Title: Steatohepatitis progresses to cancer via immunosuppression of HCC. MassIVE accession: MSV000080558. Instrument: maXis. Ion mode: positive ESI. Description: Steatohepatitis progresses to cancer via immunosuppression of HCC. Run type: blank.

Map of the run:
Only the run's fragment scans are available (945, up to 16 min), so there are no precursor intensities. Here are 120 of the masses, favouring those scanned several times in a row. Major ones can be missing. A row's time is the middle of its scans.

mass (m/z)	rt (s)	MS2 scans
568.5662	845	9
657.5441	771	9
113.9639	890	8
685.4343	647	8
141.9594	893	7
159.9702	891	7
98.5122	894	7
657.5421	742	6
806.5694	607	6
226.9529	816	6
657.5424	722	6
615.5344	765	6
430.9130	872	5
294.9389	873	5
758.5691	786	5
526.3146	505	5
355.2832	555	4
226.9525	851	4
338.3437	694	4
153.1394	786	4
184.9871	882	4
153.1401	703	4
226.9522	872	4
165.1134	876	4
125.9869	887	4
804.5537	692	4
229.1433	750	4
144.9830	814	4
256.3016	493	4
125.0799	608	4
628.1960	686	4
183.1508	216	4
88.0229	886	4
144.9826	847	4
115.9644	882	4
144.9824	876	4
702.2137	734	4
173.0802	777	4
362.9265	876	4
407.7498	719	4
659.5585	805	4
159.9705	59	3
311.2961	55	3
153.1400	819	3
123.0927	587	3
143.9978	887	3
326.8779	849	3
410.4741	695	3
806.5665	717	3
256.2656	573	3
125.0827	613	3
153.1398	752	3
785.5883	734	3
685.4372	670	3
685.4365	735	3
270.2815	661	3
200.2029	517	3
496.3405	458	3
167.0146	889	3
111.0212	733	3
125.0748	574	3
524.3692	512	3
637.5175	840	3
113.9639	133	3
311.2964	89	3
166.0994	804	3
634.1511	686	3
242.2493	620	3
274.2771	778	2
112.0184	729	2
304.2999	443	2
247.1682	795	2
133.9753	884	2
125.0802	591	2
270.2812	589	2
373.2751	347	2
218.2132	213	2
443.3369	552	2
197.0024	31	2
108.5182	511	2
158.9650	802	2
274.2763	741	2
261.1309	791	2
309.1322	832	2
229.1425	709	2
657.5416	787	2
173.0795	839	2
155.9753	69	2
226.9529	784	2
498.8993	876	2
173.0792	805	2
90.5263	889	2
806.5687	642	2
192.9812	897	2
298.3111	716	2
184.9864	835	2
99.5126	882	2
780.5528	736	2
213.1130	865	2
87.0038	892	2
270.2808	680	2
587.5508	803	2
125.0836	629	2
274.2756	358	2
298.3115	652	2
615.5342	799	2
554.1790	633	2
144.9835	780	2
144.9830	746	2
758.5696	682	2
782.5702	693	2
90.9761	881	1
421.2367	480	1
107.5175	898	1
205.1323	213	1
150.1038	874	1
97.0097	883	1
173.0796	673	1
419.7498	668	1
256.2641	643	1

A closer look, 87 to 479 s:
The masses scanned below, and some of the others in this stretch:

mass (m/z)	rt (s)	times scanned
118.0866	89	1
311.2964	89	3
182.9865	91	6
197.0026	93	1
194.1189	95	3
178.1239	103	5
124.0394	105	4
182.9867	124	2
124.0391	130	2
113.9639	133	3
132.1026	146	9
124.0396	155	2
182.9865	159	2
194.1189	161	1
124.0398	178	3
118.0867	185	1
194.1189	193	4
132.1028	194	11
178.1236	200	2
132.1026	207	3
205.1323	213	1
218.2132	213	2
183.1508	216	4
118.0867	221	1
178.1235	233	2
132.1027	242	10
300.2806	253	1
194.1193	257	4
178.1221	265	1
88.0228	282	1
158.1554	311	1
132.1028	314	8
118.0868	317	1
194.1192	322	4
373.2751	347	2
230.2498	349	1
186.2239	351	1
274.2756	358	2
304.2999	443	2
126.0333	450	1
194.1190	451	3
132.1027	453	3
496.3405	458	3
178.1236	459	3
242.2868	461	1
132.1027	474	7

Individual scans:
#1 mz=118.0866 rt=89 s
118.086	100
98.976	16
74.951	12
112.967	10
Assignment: Best ion formula, uncertain: C5H12NO2+.

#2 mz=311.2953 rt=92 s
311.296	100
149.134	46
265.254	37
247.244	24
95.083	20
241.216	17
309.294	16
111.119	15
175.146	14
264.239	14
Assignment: Likely formula C20H38O2 ([M+H]+, ion C20H39O2+).

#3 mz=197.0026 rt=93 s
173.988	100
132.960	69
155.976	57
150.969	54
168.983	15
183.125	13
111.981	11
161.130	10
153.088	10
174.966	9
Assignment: Reads as inorganic or metal-containing ion.

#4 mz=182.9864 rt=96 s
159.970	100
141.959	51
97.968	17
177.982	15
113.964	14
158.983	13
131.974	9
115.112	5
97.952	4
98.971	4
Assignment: Reads as inorganic or metal-containing ion.

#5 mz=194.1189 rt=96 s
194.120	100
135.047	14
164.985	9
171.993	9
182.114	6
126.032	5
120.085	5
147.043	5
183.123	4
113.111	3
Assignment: Best ion formula, uncertain: C11H16NO2+. This scan alone may not settle the call.

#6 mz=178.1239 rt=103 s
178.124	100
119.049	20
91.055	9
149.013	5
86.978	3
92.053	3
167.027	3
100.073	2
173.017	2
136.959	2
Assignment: Best ion formula, uncertain: C11H16NO+.
Assigned peaks: 178.124: C11H16NO+ (precursor); 119.049: C8H7O+ loss of C3H9N; 91.055: C7H7+ loss of C4H9NO

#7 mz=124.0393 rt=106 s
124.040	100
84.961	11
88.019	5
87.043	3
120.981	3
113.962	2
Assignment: Best ion formula, uncertain: C6H6NO2+.

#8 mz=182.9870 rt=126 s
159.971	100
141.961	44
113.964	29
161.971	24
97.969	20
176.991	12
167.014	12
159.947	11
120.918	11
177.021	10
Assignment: Reads as inorganic or metal-containing ion. This scan alone may not settle the call.

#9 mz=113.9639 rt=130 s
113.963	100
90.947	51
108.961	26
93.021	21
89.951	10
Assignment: Reads as inorganic or metal-containing ion.

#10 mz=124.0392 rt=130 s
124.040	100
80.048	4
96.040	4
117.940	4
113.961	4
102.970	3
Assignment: Likely formula C6H5NO2 ([M+H]+, ion C6H6NO2+).

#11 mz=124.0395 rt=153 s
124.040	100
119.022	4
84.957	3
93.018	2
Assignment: Best ion formula, uncertain: C6H6NO2+.

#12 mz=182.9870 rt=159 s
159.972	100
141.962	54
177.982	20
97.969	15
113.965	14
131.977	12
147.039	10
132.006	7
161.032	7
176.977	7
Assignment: Reads as inorganic or metal-containing ion.

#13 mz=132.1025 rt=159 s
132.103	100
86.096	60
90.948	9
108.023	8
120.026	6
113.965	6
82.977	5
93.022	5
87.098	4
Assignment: Tentatively Leucine, CC(C)CC(N)C(=O)O or a related isomer (C6H13NO2, [M+H]+). Likely class: Carboxylic acids and derivatives. This scan alone may not settle the call.
Assigned peaks: 132.103: C6H14NO2+ (precursor); 86.096: C5H12N+ loss of CH2O2

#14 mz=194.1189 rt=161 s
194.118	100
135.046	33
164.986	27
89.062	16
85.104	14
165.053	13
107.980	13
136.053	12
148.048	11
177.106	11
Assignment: Best ion formula, uncertain: C11H16NO2+. This scan alone may not settle the call. Some main peaks are unassigned, so the spectrum may be mixed.

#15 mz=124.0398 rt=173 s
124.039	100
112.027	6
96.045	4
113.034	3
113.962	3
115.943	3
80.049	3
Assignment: Composition C6H6NO2+; not identified further. This scan alone may not settle the call.

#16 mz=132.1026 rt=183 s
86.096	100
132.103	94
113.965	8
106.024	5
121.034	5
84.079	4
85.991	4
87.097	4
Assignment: Tentatively Leucine, CC(C)CC(N)C(=O)O or a related isomer (C6H13NO2, [M+H]+). Likely class: Carboxylic acids and derivatives.
Assigned peaks: 132.103: C6H14NO2+ (precursor); 86.096: C5H12N+ loss of CH2O2; 84.079: C5H10N+ loss of CH4O2

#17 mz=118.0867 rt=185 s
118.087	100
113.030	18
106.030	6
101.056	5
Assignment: Best ion formula, uncertain: C5H12NO2+.

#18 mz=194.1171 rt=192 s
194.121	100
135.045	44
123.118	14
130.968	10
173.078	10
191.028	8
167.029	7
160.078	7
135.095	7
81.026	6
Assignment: Tentative formulas, best first: C11H16NO2+, score 0.11. Precursor loses C3H9N to 135.045. Small ions: 123.118 C9H15+.

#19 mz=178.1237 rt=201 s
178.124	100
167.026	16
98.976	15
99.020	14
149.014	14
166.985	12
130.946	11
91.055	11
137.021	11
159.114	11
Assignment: Best ion formula, uncertain: C11H16NO+. This scan alone may not settle the call.

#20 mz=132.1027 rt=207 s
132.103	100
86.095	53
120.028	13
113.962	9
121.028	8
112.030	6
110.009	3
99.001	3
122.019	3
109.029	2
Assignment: Tentatively Leucine, CC(C)CC(N)C(=O)O or a related isomer (C6H13NO2, [M+H]+). Likely class: Carboxylic acids and derivatives. This scan alone may not settle the call.
Assigned peaks: 132.103: C6H14NO2+ (precursor); 86.095: C5H12N+ loss of CH2O2

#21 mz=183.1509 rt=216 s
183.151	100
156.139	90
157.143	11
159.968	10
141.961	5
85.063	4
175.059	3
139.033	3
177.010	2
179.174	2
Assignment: Likely formula C10H18N2O ([M+H]+, ion C10H19N2O+). This scan alone may not settle the call.
Assigned peaks: 183.151: C10H19N2O+ (precursor); 156.139: C9H18NO+ loss of HCN; 85.063: C5H9O+ loss of C5H10N2

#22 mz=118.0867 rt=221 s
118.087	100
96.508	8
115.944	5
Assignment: Best ion formula, uncertain: C5H12NO2+. This scan alone may not settle the call.

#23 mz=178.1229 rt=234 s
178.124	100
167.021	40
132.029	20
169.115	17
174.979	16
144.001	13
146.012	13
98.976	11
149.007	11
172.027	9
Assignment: Best ion formula, uncertain: C11H16NO+. This scan alone may not settle the call.

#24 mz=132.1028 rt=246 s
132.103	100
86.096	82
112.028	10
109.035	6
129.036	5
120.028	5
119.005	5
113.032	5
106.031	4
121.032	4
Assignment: Likely formula C6H13NO2 ([M+H]+, ion C6H14NO2+). Likely class: Carboxylic acids and derivatives.
Candidates for C6H13NO2 [M+H]+, with the chance of each: Leucine, CC(C)CC(N)C(=O)O: 0.06; Isoleucine, CCC(C)C(N)C(=O)O: 0.04; something else: 0.90
Assigned peaks: 132.103: C6H14NO2+ (precursor); 86.096: C5H12N+ loss of CH2O2

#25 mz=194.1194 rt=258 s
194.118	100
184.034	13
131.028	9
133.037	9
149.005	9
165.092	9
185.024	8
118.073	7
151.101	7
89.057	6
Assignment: Best ion formula, uncertain: C11H16NO2+. This scan alone may not settle the call.

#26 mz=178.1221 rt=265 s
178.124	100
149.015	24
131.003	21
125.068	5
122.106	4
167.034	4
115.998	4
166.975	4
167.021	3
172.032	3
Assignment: Composition C11H16NO+; not identified further. This scan alone may not settle the call.

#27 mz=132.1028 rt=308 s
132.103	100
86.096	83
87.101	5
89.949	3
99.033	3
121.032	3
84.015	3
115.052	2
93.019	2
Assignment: Tentative formulas, best first: C6H14NO2+, score 0.34. Small ions: 86.096 C5H12N+. Possible markers: 86.096 (leucine or isoleucine immonium).

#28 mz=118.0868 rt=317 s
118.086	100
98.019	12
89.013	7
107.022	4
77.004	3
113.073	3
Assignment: Best ion formula, uncertain: C5H12NO2+.

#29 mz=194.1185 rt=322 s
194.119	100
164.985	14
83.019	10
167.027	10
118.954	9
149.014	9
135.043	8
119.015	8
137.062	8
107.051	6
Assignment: Best ion formula, uncertain: C11H16NO2+. This scan alone may not settle the call.

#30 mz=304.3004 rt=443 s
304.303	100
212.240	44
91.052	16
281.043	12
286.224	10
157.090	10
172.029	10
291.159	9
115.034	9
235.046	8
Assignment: Composition C21H38N+; not identified further.

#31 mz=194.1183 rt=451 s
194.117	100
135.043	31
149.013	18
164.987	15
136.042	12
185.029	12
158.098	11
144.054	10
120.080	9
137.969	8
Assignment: Composition C11H16NO2+; not identified further. This scan alone may not settle the call.

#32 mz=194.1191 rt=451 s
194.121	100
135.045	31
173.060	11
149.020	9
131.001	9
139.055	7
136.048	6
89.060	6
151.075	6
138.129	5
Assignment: Precursor loses C3H9N to 135.045. Small ions: 138.129 C9H16N+, 89.060 C4H9O2+. Possible markers: 89.060 (polyethylene glycol unit).

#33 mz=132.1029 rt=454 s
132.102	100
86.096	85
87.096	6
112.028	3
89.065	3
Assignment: Tentatively Leucine, CC(C)CC(N)C(=O)O or a related isomer (C6H13NO2, [M+H]+). Likely class: Carboxylic acids and derivatives.
Assigned peaks: 132.102: C6H14NO2+ (precursor); 86.096: C5H12N+ loss of CH2O2

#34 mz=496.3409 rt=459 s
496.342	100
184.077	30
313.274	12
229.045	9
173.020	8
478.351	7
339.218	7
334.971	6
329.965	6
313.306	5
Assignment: Best ion formula, uncertain: C24H51NO7P+.

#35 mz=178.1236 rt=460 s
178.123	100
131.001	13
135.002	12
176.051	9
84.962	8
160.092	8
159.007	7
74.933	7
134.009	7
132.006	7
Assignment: Best ion formula, uncertain: C11H16NO+. This scan alone may not settle the call.

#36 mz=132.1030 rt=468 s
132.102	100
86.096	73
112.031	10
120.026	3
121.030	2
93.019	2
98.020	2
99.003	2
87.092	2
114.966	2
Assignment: Likely formula C6H13NO2 ([M+H]+, ion C6H14NO2+). This scan alone may not settle the call.
Candidates for C6H13NO2 [M+H]+, with the chance of each: Isoleucine, CCC(C)C(N)C(=O)O: 0.23; Leucine, CC(C)CC(N)C(=O)O: 0.05; something else: 0.72
Assigned peaks: 132.102: C6H14NO2+ (precursor); 86.096: C5H12N+ loss of CH2O2

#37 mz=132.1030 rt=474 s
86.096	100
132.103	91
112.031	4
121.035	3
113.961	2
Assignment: Tentatively Leucine, CC(C)CC(N)C(=O)O or a related isomer (C6H13NO2, [M+H]+). Likely class: Carboxylic acids and derivatives.
Assigned peaks: 132.103: C6H14NO2+ (precursor); 86.096: C5H12N+ loss of CH2O2

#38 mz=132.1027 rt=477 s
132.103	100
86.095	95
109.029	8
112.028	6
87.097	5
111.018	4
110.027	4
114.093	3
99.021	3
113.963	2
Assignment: Tentatively Leucine, CC(C)CC(N)C(=O)O or a related isomer (C6H13NO2, [M+H]+). Likely class: Carboxylic acids and derivatives. This scan alone may not settle the call.
Assigned peaks: 132.103: C6H14NO2+ (precursor); 86.095: C5H12N+ loss of CH2O2

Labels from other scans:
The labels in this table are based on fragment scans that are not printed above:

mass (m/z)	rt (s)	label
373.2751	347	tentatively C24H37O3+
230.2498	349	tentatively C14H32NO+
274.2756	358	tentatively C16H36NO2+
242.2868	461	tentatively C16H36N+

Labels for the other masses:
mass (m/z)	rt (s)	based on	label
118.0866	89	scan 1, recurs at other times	tentatively C5H12NO2+ (perhaps background, or a peak's tail)
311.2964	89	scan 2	probably C20H38O2 [M+H]+
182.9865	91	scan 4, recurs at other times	probably an inorganic or metal-containing ion (perhaps background, or a peak's tail)
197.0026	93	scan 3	probably an inorganic or metal-containing ion
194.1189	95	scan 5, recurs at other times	tentatively C11H16NO2+ (perhaps background, or a peak's tail)
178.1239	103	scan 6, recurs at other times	tentatively C11H16NO+ (perhaps background, or a peak's tail)
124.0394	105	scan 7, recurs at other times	tentatively C6H6NO2+ (perhaps background, or a peak's tail)
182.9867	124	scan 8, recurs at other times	probably an inorganic or metal-containing ion (perhaps background, or a peak's tail)
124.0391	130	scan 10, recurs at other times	probably C6H5NO2 [M+H]+ (perhaps background, or a peak's tail)
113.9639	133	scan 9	probably an inorganic or metal-containing ion
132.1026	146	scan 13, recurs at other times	tentatively Leucine or an isomer, C6H13NO2 [M+H]+ (perhaps background, or a peak's tail)
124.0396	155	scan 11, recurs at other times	tentatively C6H6NO2+ (perhaps background, or a peak's tail)
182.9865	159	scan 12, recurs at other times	probably an inorganic or metal-containing ion (perhaps background, or a peak's tail)
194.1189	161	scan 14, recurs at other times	tentatively C11H16NO2+ (the spectrum may be mixed) (perhaps background, or a peak's tail)
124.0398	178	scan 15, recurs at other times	probably C6H6NO2+ (perhaps background, or a peak's tail)
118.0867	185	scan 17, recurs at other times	tentatively C5H12NO2+ (perhaps background, or a peak's tail)
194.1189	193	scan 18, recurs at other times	not assigned (perhaps background, or a peak's tail)
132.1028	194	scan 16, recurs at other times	tentatively Leucine or an isomer, C6H13NO2 [M+H]+ (perhaps background, or a peak's tail)
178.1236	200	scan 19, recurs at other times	tentatively C11H16NO+ (perhaps background, or a peak's tail)
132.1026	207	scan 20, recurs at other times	tentatively Leucine or an isomer, C6H13NO2 [M+H]+ (perhaps background, or a peak's tail)
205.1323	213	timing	probably [M+Na]+ of the molecule that gives 183.1508 (C10H18N2O)
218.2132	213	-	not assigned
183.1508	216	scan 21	probably C10H18N2O [M+H]+
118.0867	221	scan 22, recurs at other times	tentatively C5H12NO2+ (perhaps background, or a peak's tail)
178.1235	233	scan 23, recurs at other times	tentatively C11H16NO+ (perhaps background, or a peak's tail)
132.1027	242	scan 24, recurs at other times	probably C6H13NO2 [M+H]+ (perhaps background, or a peak's tail)
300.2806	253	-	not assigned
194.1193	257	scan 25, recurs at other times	tentatively C11H16NO2+ (perhaps background, or a peak's tail)
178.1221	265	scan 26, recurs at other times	probably C11H16NO+ (perhaps background, or a peak's tail)
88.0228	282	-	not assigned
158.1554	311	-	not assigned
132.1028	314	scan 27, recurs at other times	not assigned (perhaps background, or a peak's tail)
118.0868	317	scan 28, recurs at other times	tentatively C5H12NO2+ (perhaps background, or a peak's tail)
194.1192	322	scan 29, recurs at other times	tentatively C11H16NO2+ (perhaps background, or a peak's tail)
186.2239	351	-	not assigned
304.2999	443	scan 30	probably C21H38N+
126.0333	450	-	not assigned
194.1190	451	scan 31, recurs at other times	probably C11H16NO2+ (perhaps background, or a peak's tail)
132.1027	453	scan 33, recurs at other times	tentatively Leucine or an isomer, C6H13NO2 [M+H]+ (perhaps background, or a peak's tail)
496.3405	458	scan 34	tentatively C24H51NO7P+
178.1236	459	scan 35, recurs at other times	tentatively C11H16NO+ (perhaps background, or a peak's tail)
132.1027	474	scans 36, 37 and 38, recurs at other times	tentatively Leucine or an isomer, C6H13NO2 [M+H]+ (perhaps background, or a peak's tail)

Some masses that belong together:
- At 216 s, 2 masses probably come from one molecule, C10H18N2O: 183.1508 [M+H]+ and 205.1323 [M+Na]+.